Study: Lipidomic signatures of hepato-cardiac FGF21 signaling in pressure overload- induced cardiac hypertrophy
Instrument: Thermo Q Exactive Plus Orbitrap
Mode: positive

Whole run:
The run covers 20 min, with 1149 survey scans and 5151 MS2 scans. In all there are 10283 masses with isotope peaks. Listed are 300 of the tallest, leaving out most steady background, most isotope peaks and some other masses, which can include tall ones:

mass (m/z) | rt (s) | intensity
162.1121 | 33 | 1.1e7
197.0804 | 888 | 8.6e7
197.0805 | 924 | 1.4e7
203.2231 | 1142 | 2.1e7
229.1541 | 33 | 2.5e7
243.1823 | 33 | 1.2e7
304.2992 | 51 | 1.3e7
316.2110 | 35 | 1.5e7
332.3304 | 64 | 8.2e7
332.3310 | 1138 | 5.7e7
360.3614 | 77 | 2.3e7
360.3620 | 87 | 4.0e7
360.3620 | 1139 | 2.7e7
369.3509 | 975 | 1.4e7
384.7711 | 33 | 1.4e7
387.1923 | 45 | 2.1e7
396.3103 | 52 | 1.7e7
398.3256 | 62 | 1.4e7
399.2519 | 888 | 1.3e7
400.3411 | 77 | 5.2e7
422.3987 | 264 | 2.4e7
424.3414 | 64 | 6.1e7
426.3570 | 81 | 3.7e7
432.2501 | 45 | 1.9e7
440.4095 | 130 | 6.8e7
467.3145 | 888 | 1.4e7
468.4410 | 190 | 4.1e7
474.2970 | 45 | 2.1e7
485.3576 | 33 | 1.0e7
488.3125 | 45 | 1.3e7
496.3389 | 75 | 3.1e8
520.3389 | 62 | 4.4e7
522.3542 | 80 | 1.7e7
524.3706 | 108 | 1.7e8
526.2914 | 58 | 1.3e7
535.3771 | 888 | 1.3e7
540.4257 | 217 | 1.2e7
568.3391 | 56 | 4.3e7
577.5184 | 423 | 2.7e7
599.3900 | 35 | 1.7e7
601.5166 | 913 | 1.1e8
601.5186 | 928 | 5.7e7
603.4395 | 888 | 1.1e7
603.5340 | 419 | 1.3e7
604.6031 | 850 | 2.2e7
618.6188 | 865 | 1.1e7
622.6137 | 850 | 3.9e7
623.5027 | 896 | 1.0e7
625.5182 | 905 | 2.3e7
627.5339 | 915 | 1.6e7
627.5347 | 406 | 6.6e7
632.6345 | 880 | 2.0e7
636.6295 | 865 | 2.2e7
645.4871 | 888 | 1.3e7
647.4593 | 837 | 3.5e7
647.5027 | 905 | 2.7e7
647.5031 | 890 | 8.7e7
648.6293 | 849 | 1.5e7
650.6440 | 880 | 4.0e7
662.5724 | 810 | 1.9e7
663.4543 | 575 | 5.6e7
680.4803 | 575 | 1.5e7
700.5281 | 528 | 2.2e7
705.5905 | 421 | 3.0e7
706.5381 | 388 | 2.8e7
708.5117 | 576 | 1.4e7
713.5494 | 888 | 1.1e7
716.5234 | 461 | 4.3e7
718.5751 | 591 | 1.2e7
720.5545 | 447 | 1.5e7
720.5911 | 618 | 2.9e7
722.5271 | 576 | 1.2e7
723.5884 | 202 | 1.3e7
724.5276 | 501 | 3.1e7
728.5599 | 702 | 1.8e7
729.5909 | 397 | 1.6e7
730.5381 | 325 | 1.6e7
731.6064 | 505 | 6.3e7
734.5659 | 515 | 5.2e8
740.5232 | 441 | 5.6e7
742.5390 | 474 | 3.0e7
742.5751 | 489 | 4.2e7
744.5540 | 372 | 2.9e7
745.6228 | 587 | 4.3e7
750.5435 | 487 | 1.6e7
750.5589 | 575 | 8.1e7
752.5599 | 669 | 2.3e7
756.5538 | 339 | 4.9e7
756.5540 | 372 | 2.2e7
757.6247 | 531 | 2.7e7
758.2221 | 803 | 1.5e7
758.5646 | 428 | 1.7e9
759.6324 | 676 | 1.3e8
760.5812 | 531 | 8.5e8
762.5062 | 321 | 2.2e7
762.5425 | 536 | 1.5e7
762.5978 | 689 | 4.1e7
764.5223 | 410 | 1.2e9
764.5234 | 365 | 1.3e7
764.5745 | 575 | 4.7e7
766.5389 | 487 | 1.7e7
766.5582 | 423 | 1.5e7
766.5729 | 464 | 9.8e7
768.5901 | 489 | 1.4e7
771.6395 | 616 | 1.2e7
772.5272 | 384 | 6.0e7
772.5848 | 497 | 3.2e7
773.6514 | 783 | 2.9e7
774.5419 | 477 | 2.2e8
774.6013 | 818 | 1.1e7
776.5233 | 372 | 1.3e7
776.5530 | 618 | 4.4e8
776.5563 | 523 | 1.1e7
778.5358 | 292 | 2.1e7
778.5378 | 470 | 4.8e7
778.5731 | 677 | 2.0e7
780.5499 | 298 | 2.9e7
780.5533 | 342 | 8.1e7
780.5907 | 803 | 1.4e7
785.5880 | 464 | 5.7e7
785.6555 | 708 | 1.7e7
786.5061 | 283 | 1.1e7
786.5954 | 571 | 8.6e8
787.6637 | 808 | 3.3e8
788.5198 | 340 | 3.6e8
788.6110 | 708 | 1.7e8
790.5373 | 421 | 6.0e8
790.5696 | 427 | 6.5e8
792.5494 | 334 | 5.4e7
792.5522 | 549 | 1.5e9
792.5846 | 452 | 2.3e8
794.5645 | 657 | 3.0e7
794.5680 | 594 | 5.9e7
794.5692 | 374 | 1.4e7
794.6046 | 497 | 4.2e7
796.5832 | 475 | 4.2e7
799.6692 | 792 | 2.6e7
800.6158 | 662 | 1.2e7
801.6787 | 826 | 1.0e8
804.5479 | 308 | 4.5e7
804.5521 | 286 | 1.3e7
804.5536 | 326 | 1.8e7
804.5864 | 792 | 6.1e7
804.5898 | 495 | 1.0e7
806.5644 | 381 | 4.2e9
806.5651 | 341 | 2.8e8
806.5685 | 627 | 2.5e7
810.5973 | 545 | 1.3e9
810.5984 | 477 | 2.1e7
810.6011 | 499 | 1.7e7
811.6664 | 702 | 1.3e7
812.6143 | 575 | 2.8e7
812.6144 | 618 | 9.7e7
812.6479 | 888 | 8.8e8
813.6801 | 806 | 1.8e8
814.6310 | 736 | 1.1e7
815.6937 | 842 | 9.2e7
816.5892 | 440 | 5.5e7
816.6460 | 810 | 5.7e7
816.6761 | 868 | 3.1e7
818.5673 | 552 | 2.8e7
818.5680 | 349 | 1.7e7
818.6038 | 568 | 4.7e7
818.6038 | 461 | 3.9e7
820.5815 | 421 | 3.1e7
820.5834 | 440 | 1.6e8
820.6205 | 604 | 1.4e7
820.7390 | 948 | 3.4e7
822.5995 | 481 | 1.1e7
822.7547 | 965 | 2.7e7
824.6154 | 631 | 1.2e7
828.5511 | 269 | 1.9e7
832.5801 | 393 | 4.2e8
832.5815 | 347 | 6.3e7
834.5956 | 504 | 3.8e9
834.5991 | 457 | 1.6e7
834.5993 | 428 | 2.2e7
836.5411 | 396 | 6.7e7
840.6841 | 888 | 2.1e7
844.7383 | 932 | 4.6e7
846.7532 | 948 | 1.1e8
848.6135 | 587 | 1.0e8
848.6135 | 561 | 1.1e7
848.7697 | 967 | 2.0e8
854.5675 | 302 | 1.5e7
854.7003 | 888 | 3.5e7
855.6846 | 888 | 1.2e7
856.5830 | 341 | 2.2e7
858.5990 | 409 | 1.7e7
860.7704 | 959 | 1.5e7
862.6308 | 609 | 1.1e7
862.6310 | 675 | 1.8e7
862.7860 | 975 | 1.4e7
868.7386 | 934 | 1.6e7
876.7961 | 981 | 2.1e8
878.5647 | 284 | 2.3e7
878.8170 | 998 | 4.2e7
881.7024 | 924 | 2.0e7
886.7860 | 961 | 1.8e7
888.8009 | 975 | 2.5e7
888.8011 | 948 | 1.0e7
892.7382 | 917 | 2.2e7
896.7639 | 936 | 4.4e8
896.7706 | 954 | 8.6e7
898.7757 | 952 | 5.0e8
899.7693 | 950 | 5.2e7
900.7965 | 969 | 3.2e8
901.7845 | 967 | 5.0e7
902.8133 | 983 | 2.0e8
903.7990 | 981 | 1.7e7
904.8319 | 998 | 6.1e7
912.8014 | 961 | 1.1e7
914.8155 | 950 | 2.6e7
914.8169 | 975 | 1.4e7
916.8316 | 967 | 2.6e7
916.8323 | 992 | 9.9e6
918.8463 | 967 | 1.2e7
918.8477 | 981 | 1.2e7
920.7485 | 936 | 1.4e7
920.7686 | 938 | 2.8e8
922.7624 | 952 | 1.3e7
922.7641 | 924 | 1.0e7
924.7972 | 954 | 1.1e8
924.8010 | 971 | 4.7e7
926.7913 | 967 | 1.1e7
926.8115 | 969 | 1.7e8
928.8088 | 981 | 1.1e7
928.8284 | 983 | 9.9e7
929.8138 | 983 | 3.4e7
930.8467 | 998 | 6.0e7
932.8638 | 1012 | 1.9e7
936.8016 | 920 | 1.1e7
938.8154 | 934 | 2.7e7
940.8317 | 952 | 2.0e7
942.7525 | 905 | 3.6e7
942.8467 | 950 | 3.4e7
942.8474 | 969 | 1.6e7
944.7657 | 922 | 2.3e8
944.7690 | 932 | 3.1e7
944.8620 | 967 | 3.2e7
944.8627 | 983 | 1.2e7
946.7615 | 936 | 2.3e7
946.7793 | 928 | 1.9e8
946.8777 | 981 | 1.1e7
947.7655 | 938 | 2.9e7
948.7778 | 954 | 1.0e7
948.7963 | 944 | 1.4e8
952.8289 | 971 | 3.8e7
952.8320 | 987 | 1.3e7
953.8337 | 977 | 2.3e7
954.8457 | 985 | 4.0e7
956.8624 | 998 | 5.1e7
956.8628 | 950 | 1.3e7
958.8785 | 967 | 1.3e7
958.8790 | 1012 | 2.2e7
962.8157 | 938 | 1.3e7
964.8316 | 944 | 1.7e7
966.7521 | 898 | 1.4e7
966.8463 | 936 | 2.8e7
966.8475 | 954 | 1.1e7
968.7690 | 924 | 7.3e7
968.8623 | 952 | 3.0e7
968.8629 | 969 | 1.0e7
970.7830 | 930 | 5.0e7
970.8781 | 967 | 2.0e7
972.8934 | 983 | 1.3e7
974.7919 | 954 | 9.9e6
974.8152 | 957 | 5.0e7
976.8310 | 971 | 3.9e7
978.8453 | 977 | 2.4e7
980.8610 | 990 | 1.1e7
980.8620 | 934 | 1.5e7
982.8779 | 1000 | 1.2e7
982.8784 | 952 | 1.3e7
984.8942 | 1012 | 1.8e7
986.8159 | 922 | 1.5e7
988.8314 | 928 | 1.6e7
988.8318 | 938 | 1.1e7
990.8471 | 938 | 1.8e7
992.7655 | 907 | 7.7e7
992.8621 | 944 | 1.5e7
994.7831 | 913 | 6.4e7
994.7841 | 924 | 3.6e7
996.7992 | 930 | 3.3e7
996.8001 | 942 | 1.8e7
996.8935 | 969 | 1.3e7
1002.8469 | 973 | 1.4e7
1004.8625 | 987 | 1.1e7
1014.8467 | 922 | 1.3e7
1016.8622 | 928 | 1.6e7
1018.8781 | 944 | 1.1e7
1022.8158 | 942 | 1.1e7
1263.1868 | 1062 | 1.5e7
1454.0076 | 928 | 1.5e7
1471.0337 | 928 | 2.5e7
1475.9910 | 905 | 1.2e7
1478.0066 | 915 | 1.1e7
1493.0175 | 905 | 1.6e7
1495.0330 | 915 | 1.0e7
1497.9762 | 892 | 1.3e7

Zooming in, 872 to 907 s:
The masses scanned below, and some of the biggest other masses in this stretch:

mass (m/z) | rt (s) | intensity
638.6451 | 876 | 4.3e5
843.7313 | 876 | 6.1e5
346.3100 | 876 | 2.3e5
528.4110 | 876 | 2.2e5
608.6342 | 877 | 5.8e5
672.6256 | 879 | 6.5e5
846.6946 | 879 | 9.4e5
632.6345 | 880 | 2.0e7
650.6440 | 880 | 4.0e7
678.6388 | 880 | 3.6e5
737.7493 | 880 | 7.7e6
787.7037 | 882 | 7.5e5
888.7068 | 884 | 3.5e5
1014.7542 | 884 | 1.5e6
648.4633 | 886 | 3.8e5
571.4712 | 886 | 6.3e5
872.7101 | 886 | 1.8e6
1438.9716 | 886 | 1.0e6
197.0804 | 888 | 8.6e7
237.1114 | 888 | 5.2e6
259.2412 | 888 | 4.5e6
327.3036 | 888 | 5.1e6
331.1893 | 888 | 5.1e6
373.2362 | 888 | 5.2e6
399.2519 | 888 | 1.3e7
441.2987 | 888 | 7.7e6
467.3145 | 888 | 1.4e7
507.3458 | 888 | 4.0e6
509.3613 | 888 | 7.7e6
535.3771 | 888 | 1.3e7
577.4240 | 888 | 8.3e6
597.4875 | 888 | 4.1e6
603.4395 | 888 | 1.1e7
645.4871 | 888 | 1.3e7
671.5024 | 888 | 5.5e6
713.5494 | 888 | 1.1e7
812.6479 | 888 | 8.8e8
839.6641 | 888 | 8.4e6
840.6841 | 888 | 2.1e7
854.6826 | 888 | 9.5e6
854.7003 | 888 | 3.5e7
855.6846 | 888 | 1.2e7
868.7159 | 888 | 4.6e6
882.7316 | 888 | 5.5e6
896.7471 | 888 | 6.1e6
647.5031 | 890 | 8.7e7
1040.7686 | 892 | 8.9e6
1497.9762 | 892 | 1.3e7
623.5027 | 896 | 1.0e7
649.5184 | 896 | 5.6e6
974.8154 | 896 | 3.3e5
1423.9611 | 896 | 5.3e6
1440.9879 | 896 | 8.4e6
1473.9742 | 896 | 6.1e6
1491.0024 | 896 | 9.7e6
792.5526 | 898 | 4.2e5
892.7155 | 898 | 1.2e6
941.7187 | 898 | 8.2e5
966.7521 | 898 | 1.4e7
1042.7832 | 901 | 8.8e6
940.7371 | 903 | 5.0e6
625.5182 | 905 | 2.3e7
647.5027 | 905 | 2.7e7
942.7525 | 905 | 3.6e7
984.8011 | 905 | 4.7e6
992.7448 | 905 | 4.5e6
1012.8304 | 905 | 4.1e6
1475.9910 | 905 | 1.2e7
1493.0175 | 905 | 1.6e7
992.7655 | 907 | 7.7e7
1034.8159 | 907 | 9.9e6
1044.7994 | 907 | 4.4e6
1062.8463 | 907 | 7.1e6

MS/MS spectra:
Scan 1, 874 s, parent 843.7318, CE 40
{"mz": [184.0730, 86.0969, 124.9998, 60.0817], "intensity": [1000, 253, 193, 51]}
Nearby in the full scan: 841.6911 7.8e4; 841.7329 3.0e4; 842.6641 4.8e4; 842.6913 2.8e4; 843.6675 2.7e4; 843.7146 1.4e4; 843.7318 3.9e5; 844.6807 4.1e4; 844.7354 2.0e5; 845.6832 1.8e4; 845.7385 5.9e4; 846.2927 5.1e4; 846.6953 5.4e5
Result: [M+H]+ of SM 44:1;O2, C49H99N2O6P (rule-based lipid annotation). Sum composition; the individual chains are not resolved.
Fragment ions:
- 60.0817 C3H10N+
- 86.0969 C5H12N+
- 124.9998 C2H6O4P+
- 184.0730 C5H15NO4P+

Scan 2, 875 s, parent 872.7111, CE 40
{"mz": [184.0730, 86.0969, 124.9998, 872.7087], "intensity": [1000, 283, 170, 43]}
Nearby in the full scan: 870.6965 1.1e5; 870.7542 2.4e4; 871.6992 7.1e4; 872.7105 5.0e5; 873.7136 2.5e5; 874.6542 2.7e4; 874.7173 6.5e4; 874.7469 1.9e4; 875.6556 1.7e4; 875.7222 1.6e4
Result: phosphatidylcholine; PC 42:1; C50H98NO8P; [M+H]+.
Fragment ions:
- 86.0969 C5H12N+
- 124.9998 C2H6O4P+
- 184.0730 C5H15NO4P+
- 872.7087 C50H99NO8P+ precursor

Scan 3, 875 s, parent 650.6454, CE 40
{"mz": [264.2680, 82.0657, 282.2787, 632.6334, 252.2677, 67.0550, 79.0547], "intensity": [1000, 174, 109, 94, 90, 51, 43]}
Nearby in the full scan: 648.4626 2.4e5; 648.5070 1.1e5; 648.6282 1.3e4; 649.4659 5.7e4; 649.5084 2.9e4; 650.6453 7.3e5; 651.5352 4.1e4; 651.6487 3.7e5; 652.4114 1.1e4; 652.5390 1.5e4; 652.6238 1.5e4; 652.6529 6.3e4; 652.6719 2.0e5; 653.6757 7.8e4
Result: ceramide; Cer 18:1;O2/24:0; C42H83NO3; [M+H]+.
Fragment ions:
- 67.0550 C5H7+
- 79.0547 C6H7+
- 82.0657 C5H8N+
- 264.2680 C18H34N+
- 282.2787 C18H36NO+
- 632.6334 C42H82NO2+ (H2O lost)

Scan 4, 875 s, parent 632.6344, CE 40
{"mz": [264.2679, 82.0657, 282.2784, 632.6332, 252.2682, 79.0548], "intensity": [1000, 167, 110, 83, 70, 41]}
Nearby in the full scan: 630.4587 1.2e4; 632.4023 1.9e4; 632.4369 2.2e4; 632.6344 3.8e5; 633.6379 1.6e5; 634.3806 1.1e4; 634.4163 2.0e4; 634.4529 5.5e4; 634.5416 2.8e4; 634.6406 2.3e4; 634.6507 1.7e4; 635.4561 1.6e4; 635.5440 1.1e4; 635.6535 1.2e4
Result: Appears at about the same time as scan 3, and together they fit one molecule, C42H83NO3, as [M+H]+ there and [M+H-H2O]+ here. So this ion is probably C42H82NO2+.
Fragment ions:
- 79.0548 C6H7+
- 82.0657 C5H8N+
- 252.2682 C17H34N+
- 264.2679 C18H34N+
- 282.2784 C18H36NO+
- 632.6332 C42H82NO2+ precursor

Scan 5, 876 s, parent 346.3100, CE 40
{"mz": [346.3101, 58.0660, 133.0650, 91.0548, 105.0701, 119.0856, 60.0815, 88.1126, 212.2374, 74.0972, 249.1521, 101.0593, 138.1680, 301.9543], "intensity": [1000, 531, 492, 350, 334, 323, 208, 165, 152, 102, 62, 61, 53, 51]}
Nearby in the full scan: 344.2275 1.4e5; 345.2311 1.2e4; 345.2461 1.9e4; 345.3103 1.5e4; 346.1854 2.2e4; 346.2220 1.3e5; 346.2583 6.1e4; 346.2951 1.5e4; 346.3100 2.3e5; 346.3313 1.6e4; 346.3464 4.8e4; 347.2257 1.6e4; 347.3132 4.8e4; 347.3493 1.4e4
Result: Ion formula C23H40NO+; adduct and structure open. (p = 0.98).
Fragment ions:
- 58.0660 C3H8N+
- 60.0815 C3H10N+
- 74.0972 C4H12N+
- 88.1126 C5H14N+
- 91.0548 C7H7+
- 105.0701 C8H9+
- 119.0856 C9H11+
- 133.0650 C9H9O+
- 212.2374 C14H30N+ (C9H10O lost)
- 346.3101 C23H40NO+ precursor

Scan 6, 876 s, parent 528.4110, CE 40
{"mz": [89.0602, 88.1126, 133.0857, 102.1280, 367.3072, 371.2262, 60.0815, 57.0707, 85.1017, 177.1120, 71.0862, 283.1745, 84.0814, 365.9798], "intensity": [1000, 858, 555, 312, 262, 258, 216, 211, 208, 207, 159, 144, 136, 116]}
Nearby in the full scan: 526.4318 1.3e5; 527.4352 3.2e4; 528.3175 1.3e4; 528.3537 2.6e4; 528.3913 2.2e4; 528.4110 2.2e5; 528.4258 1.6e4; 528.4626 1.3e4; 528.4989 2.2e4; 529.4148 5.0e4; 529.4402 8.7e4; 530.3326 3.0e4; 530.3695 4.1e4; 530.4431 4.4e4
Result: Ion formula C26H58NO9+; adduct and structure open. (p = 0.92). Likely class: Organooxygen compounds.
Fragment ions:
- 57.0707 C4H9+
- 71.0862 C5H11+
- 85.1017 C6H13+
- 89.0602 C4H9O2+
- 133.0857 C6H13O3+
- 177.1120 C8H17O4+
- 283.1745 C12H27O7+

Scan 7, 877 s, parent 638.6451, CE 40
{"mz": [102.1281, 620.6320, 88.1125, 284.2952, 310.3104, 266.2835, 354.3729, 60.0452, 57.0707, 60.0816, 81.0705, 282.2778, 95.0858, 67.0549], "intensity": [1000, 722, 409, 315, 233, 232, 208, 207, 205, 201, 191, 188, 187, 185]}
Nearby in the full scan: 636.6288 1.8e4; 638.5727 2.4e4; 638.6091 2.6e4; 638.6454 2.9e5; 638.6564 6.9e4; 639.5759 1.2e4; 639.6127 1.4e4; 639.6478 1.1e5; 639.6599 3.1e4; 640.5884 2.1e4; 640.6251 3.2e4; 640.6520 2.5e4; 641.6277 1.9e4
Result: A weak lead: Cer 41:0;O2, C41H83NO3, [M+H]+. (p = 0.59).
Fragment ions:
- 57.0707 C4H9+
- 60.0452 C2H6NO+
- 60.0816 C3H10N+
- 67.0549 C5H7+
- 81.0705 C6H9+
- 88.1125 C5H14N+
- 95.0858 C7H11+
- 102.1281 C6H16N+
- 266.2835 C18H36N+
- 284.2952 C18H38NO+
- 310.3104 C20H40NO+
- 354.3729 C23H48NO+

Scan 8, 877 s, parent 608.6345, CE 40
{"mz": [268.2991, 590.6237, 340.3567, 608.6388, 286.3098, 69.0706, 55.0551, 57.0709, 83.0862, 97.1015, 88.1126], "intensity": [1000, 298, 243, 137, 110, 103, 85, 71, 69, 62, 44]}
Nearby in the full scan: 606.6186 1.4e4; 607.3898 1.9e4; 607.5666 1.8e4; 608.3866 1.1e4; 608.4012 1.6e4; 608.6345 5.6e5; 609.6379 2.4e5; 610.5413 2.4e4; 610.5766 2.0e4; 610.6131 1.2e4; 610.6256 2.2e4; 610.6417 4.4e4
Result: Likely formula C40H81NO2 ([M+H]+, ion C40H82NO2+). (p = 0.86).
Fragment ions:
- 55.0551 C4H7+
- 57.0709 C4H9+
- 69.0706 C5H9+
- 83.0862 C6H11+
- 88.1126 C5H14N+
- 97.1015 C7H13+
- 268.2991 C18H38N+
- 286.3098 C18H40NO+
- 340.3567 C22H46NO+
- 590.6237 C40H80NO+ (H2O lost)
- 608.6388 C40H82NO2+ precursor

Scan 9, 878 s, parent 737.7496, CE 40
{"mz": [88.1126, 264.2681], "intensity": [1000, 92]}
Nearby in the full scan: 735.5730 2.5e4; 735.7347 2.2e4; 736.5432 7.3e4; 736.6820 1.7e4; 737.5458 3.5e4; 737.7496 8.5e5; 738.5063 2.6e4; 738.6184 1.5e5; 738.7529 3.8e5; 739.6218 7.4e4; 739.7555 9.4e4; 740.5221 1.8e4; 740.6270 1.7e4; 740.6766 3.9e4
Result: Formula only (level 4): C47H96N2O3, [M+H]+.
Fragment ions:
- 88.1126 C5H14N+
- 264.2681 C18H34N+

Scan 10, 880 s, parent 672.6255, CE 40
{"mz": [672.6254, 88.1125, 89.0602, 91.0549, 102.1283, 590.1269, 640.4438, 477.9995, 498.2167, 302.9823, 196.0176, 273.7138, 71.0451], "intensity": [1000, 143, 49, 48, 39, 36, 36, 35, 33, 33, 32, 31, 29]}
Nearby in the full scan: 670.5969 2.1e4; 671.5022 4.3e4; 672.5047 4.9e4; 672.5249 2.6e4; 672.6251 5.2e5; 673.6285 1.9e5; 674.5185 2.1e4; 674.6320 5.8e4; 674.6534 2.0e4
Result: Elutes with scan 3, and together they fit one molecule, C42H83NO3, as [M+H]+ there and [M+Na]+ here. [M+Na]+ of Cer 42:1;O2, C42H83NO3. This ion alone may not settle the call. (p = 0.91).
Fragment ions:
- 88.1125 C5H14N+
- 91.0549 C7H7+
- 102.1283 C6H16N+
- 672.6254 C42H83NNaO3+ precursor

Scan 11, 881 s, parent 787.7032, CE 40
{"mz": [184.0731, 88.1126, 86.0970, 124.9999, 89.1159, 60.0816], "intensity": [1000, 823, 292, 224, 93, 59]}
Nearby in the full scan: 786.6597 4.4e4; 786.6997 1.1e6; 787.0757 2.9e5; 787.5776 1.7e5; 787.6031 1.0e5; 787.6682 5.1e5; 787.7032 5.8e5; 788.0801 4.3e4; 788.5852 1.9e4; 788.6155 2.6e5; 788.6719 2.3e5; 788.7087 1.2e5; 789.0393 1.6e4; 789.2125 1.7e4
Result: By mass alone: 88.1126 C5H14N+, 86.0970 C5H12N+, 60.0816 C3H10N+. The spectrum may be mixed.

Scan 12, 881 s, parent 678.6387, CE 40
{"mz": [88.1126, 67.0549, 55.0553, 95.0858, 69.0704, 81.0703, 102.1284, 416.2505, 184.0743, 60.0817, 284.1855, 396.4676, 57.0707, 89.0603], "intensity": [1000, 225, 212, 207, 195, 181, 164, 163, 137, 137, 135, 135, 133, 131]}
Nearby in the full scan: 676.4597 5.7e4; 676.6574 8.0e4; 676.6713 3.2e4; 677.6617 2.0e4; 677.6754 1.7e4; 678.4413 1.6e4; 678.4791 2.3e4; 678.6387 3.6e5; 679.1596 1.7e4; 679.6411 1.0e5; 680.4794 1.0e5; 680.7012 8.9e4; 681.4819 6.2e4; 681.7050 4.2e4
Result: Formula only (level 4): ion C43H84NO4+; adduct uncertain.
Fragment ions:
- 55.0553 C4H7+
- 57.0707 C4H9+
- 67.0549 C5H7+
- 69.0704 C5H9+
- 81.0703 C6H9+
- 95.0858 C7H11+
- 284.1855 C15H26NO4+

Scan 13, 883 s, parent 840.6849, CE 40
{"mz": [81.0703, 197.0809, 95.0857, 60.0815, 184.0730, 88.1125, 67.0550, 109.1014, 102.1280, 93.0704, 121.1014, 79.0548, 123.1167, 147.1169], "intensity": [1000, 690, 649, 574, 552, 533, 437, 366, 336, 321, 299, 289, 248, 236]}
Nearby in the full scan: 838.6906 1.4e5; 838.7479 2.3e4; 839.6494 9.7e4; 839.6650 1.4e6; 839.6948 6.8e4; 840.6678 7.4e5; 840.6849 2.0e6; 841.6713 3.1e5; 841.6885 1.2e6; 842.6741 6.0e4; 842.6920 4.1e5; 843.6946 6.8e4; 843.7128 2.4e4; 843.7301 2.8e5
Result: Level 4: C49H95NO7P+.
Fragment ions:
- 60.0815 C3H10N+
- 67.0550 C5H7+
- 79.0548 C6H7+
- 81.0703 C6H9+
- 88.1125 C5H14N+
- 93.0704 C7H9+
- 95.0857 C7H11+
- 102.1280 C6H16N+
- 109.1014 C8H13+
- 121.1014 C9H13+
- 123.1167 C9H15+
- 147.1169 C11H15+
- 184.0730 C5H15NO4P+
- 197.0809 C10H13O4+

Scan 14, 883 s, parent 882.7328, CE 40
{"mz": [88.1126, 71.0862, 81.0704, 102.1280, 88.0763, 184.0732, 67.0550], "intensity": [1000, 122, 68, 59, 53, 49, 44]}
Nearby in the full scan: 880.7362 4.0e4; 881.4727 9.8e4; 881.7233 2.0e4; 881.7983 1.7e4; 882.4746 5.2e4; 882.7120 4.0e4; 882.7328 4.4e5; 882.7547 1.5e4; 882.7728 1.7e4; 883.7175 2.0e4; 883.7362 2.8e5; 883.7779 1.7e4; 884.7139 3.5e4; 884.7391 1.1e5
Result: Ion formula C59H96NO4+; adduct and structure open. A better scan would help confirm this. (p = 0.90).
Fragment ions:
- 67.0550 C5H7+
- 71.0862 C5H11+
- 81.0704 C6H9+

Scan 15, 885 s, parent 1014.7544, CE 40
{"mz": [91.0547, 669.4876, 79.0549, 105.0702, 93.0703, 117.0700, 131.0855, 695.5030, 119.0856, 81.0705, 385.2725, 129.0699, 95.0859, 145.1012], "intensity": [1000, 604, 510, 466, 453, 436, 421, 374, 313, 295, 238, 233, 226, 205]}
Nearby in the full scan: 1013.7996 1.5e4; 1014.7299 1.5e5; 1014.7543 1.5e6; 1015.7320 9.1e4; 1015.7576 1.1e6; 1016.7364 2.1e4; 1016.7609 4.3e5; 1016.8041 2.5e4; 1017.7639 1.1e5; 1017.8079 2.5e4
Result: Best ion formula, uncertain: C67H100NO6+.
Fragment ions:
- 79.0549 C6H7+
- 81.0705 C6H9+
- 91.0547 C7H7+
- 93.0703 C7H9+
- 95.0859 C7H11+
- 105.0702 C8H9+
- 117.0700 C9H9+
- 119.0856 C9H11+
- 129.0699 C10H9+
- 131.0855 C10H11+
- 145.1012 C11H13+
- 669.4876 C45H65O4+
- 695.5030 C47H67O4+

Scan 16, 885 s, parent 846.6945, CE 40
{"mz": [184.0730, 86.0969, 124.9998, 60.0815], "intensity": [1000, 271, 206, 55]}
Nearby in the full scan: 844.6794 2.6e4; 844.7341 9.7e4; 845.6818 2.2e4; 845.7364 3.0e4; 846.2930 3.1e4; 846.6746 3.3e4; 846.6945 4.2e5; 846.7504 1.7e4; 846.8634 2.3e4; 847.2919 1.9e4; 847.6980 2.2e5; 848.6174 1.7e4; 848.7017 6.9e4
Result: Lipid: PC 40:0 (C48H96NO8P, [M+H]+). Sum composition; the individual chains are not resolved.
Fragment ions:
- 60.0815 C3H10N+
- 86.0969 C5H12N+
- 124.9998 C2H6O4P+
- 184.0730 C5H15NO4P+

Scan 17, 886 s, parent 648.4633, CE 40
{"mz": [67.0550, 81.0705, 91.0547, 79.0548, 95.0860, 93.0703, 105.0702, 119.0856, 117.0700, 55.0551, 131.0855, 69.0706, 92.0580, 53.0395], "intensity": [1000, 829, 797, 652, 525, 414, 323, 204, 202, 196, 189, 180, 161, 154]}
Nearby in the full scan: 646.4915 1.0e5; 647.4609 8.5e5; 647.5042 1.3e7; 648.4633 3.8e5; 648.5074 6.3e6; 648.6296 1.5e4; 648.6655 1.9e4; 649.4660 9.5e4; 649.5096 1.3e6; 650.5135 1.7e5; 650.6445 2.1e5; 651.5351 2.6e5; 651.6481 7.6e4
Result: By mass alone: 131.0855 C10H11+, 119.0856 C9H11+, 117.0700 C9H9+, 105.0702 C8H9+, 95.0860 C7H11+, 93.0703 C7H9+, 91.0547 C7H7+, 81.0705 C6H9+, 79.0548 C6H7+, 69.0706 C5H9+, 67.0550 C5H7+, 55.0551 C4H7+, 53.0395 C4H5+. Tentative formulas, best first: C41H62NO5+, score 0.30. The spectrum may be mixed.

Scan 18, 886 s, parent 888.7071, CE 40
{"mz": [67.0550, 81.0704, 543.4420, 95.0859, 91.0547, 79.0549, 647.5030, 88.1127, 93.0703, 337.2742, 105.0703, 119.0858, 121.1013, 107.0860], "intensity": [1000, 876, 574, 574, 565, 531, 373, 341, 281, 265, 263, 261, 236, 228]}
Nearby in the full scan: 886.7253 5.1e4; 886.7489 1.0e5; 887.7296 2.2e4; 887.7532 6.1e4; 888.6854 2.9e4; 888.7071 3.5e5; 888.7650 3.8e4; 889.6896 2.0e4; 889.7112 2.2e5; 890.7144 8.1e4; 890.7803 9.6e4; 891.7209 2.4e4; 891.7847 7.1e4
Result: Ion formula C57H94NO6+; adduct and structure open. (p = 0.92). Likely class: Glycerolipids.
Fragment ions:
- 67.0550 C5H7+
- 79.0549 C6H7+
- 81.0704 C6H9+
- 91.0547 C7H7+
- 93.0703 C7H9+
- 95.0859 C7H11+
- 105.0703 C8H9+
- 107.0860 C8H11+
- 119.0858 C9H11+
- 121.1013 C9H13+
- 337.2742 C21H37O3+
- 543.4420 C35H59O4+
- 647.5030 C43H67O4+

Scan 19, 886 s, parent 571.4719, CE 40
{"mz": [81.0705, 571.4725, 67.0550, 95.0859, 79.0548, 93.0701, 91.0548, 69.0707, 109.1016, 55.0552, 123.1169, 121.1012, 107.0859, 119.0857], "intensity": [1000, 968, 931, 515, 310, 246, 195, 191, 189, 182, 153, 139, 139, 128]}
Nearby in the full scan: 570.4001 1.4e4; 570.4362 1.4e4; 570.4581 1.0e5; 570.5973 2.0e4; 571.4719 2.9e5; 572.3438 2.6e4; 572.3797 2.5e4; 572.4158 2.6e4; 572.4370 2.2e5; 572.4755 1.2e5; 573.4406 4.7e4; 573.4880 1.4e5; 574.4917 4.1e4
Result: Best ion formula, uncertain: C37H63O4+. (p = 0.73).
Fragment ions:
- 55.0552 C4H7+
- 67.0550 C5H7+
- 69.0707 C5H9+
- 79.0548 C6H7+
- 81.0705 C6H9+
- 91.0548 C7H7+
- 93.0701 C7H9+
- 95.0859 C7H11+
- 107.0859 C8H11+
- 109.1016 C8H13+
- 119.0857 C9H11+
- 121.1012 C9H13+
- 123.1169 C9H15+
- 571.4725 C37H63O4+ precursor

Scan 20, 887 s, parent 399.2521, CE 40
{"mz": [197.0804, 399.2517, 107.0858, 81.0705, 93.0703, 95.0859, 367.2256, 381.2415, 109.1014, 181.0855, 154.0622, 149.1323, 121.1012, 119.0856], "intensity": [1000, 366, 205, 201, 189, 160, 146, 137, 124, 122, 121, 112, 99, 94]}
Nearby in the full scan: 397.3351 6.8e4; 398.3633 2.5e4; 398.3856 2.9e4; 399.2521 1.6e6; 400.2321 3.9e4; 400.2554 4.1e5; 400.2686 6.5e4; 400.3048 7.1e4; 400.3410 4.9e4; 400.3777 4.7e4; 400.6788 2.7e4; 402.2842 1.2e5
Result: Ion formula C25H35O4+; adduct and structure open. (p = 0.98).
Fragment ions:
- 81.0705 C6H9+
- 93.0703 C7H9+
- 95.0859 C7H11+
- 107.0858 C8H11+
- 109.1014 C8H13+
- 119.0856 C9H11+
- 121.1012 C9H13+
- 149.1323 C11H17+
- 154.0622 C8H10O3+•
- 181.0855 C10H13O3+
- 197.0804 C10H13O4+
- 367.2256 C24H31O3+ (CH4O lost)
- 381.2415 C25H33O3+ (H2O lost)
- 399.2517 C25H35O4+ precursor

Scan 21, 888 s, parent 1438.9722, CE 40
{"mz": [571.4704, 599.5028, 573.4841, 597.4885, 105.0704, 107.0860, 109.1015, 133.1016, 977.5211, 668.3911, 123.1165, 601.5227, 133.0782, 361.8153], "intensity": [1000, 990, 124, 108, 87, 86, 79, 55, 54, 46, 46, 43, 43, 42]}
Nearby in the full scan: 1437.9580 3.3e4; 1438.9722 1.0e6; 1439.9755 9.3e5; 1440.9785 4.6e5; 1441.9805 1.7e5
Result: Best ion formula, uncertain: C79H142NO17P2+. Much of the strong signal is not assigned to this ion.

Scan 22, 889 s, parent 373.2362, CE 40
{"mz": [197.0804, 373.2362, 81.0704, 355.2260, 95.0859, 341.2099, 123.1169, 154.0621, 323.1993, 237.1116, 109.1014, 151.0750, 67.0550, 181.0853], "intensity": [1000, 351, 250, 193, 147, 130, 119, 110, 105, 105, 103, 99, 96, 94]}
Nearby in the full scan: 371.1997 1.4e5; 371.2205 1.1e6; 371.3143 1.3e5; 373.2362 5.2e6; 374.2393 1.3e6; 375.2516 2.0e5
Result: Ion formula C23H33O4+; adduct and structure open. (p = 0.98).
Candidates for C23H32O4 [M+H]+, with the chance of each:
- Metachromin T, COc1cc(OC)c2c(c1O)C=CC(C)(CCC1(C)CCC=C(C)C1C)O2 5%
- CC=C(CC1=C(C)C(=O)C(OC)=C(OC)C1=O)CC(C)(C)CC=C1CC1C 4%
- COC1=CC(=O)C(OC)=C(CC2(C)C(C)CCC3(C)C(C)=CCCC32)C1=O 3%
- not listed 88%
Fragment ions:
- 67.0550 C5H7+
- 81.0704 C6H9+
- 95.0859 C7H11+
- 109.1014 C8H13+
- 123.1169 C9H15+
- 151.0750 C9H11O2+
- 154.0621 C8H10O3+•
- 197.0804 C10H13O4+ (C13H20 lost)
- 237.1116 C13H17O4+ (C10H16 lost)
- 355.2260 C23H31O3+ (H2O lost)
- 373.2362 C23H33O4+ precursor

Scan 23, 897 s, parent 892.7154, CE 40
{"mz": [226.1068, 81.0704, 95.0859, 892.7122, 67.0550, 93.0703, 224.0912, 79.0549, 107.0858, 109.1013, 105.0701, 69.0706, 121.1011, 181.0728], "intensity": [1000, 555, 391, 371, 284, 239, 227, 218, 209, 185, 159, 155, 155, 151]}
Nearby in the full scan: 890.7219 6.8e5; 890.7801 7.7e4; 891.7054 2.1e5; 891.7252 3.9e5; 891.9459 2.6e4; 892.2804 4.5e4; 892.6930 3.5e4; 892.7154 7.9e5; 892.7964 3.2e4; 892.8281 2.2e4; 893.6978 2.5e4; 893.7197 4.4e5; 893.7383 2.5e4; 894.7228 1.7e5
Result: By mass alone: 121.1011 C9H13+, 109.1013 C8H13+, 107.0858 C8H11+, 105.0701 C8H9+, 95.0859 C7H11+, 93.0703 C7H9+, 81.0704 C6H9+, 79.0549 C6H7+, 69.0706 C5H9+, 67.0550 C5H7+.

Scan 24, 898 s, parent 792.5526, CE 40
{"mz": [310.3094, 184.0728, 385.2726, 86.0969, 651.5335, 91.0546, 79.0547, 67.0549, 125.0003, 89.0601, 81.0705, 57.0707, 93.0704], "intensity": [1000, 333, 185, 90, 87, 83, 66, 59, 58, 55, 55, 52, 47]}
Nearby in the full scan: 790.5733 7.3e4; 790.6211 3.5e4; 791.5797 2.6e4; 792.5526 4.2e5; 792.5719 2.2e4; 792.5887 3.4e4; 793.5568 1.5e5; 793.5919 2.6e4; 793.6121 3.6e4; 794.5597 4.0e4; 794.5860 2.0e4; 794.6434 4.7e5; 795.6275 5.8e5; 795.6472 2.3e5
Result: Ion formula C45H79NO8P+; adduct and structure open.

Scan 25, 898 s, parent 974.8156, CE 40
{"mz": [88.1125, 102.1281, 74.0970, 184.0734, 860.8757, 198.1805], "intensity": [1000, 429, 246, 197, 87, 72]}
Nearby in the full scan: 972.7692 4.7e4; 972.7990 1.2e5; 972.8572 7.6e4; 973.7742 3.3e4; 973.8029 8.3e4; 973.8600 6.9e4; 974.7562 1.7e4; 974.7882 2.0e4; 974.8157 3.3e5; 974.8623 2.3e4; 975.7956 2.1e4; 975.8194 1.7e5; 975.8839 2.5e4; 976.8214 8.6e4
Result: By mass alone: 102.1281 C6H16N+, 88.1125 C5H14N+, 74.0970 C4H12N+.

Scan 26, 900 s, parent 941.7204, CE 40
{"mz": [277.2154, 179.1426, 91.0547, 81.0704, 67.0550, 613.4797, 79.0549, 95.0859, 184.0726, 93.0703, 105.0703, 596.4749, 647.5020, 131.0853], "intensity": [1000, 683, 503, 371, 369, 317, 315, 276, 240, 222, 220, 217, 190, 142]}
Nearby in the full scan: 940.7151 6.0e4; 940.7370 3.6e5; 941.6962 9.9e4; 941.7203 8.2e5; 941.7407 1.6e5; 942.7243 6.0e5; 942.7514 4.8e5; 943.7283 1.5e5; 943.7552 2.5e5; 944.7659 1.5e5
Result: By mass alone: 131.0853 C10H11+, 105.0703 C8H9+, 95.0859 C7H11+, 93.0703 C7H9+, 91.0547 C7H7+, 81.0704 C6H9+, 79.0549 C6H7+, 67.0550 C5H7+.

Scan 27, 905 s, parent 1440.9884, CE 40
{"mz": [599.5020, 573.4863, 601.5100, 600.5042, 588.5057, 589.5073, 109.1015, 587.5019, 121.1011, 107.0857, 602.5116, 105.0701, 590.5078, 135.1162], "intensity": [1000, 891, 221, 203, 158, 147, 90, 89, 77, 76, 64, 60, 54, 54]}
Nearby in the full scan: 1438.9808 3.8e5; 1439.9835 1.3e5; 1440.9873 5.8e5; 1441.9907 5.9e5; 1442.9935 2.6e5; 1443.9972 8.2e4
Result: Best ion formula, uncertain: C79H144NO17P2+. Much of the strong signal is not assigned to this ion.

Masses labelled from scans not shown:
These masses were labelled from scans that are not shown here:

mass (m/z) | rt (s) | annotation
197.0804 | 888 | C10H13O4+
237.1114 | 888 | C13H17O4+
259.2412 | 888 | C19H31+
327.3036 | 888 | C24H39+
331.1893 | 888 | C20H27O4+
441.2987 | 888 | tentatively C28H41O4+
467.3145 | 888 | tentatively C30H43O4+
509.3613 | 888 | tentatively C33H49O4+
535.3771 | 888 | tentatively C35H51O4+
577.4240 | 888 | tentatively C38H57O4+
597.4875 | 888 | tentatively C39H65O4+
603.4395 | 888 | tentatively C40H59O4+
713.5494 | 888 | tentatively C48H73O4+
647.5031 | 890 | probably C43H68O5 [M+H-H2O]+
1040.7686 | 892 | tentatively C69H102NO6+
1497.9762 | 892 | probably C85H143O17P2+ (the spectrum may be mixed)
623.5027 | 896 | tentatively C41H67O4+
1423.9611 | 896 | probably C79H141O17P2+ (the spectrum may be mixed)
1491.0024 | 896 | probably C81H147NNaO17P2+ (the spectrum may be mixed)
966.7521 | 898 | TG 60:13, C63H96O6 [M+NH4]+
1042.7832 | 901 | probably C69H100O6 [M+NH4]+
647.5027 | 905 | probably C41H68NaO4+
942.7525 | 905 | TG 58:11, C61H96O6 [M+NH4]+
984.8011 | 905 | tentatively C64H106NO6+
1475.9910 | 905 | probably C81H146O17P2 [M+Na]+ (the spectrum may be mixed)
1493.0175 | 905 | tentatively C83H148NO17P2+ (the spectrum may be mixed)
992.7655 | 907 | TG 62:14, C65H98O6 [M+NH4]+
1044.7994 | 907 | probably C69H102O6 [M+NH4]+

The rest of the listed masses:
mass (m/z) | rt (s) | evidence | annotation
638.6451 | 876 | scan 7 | tentatively Cer 41:0;O2, C41H83NO3 [M+H]+
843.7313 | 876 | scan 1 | SM 44:1;O2, C49H99N2O6P [M+H]+
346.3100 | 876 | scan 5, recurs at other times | C23H40NO+ (perhaps background, or a peak's tail)
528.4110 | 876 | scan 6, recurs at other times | C26H58NO9+ (perhaps background, or a peak's tail)
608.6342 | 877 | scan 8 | probably C40H81NO2 [M+H]+
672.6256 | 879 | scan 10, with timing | probably [M+Na]+ of the molecule that gives 650.6440 (Cer 18:1;O2/24:0)
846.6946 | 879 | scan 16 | PC 40:0, C48H96NO8P [M+H]+
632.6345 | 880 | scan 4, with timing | probably [M+H-H2O]+ of the molecule that gives 650.6440 (Cer 18:1;O2/24:0)
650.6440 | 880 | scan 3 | Cer 18:1;O2/24:0, C42H83NO3 [M+H]+
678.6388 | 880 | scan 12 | C43H84NO4+
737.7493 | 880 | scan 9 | probably C47H96N2O3 [M+H]+
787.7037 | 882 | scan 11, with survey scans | probably an isotope peak of 786.7004
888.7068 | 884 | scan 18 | C57H94NO6+
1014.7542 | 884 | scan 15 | tentatively C67H100NO6+
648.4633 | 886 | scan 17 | no label
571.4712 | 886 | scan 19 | tentatively C37H63O4+
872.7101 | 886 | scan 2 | PC 42:1, C50H98NO8P [M+H]+
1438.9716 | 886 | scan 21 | tentatively C79H142NO17P2+ (the spectrum may be mixed)
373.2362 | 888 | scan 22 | C23H33O4+
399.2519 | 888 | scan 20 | C25H35O4+
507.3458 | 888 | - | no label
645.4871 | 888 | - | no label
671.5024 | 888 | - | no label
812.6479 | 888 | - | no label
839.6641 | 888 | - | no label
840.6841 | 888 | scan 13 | C49H95NO7P+
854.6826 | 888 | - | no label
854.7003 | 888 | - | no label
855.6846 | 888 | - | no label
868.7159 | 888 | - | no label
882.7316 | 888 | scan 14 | probably C59H96NO4+
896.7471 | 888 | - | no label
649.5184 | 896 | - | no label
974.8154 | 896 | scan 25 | no label
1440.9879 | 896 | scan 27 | tentatively C79H144NO17P2+ (the spectrum may be mixed)
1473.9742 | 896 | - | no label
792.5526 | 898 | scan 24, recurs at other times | probably C45H79NO8P+ (perhaps background, or a peak's tail)
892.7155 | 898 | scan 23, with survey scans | probably an isotope peak of 890.7217
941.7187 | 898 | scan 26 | no label
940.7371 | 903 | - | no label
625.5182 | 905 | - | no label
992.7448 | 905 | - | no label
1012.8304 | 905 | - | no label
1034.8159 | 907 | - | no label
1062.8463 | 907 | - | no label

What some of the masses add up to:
- At 880 s, 3 masses probably come from one molecule, Cer 18:1;O2/24:0 (C42H83NO3): 650.6440 [M+H]+, 672.6256 [M+Na]+ and 632.6345 [M+H-H2O]+.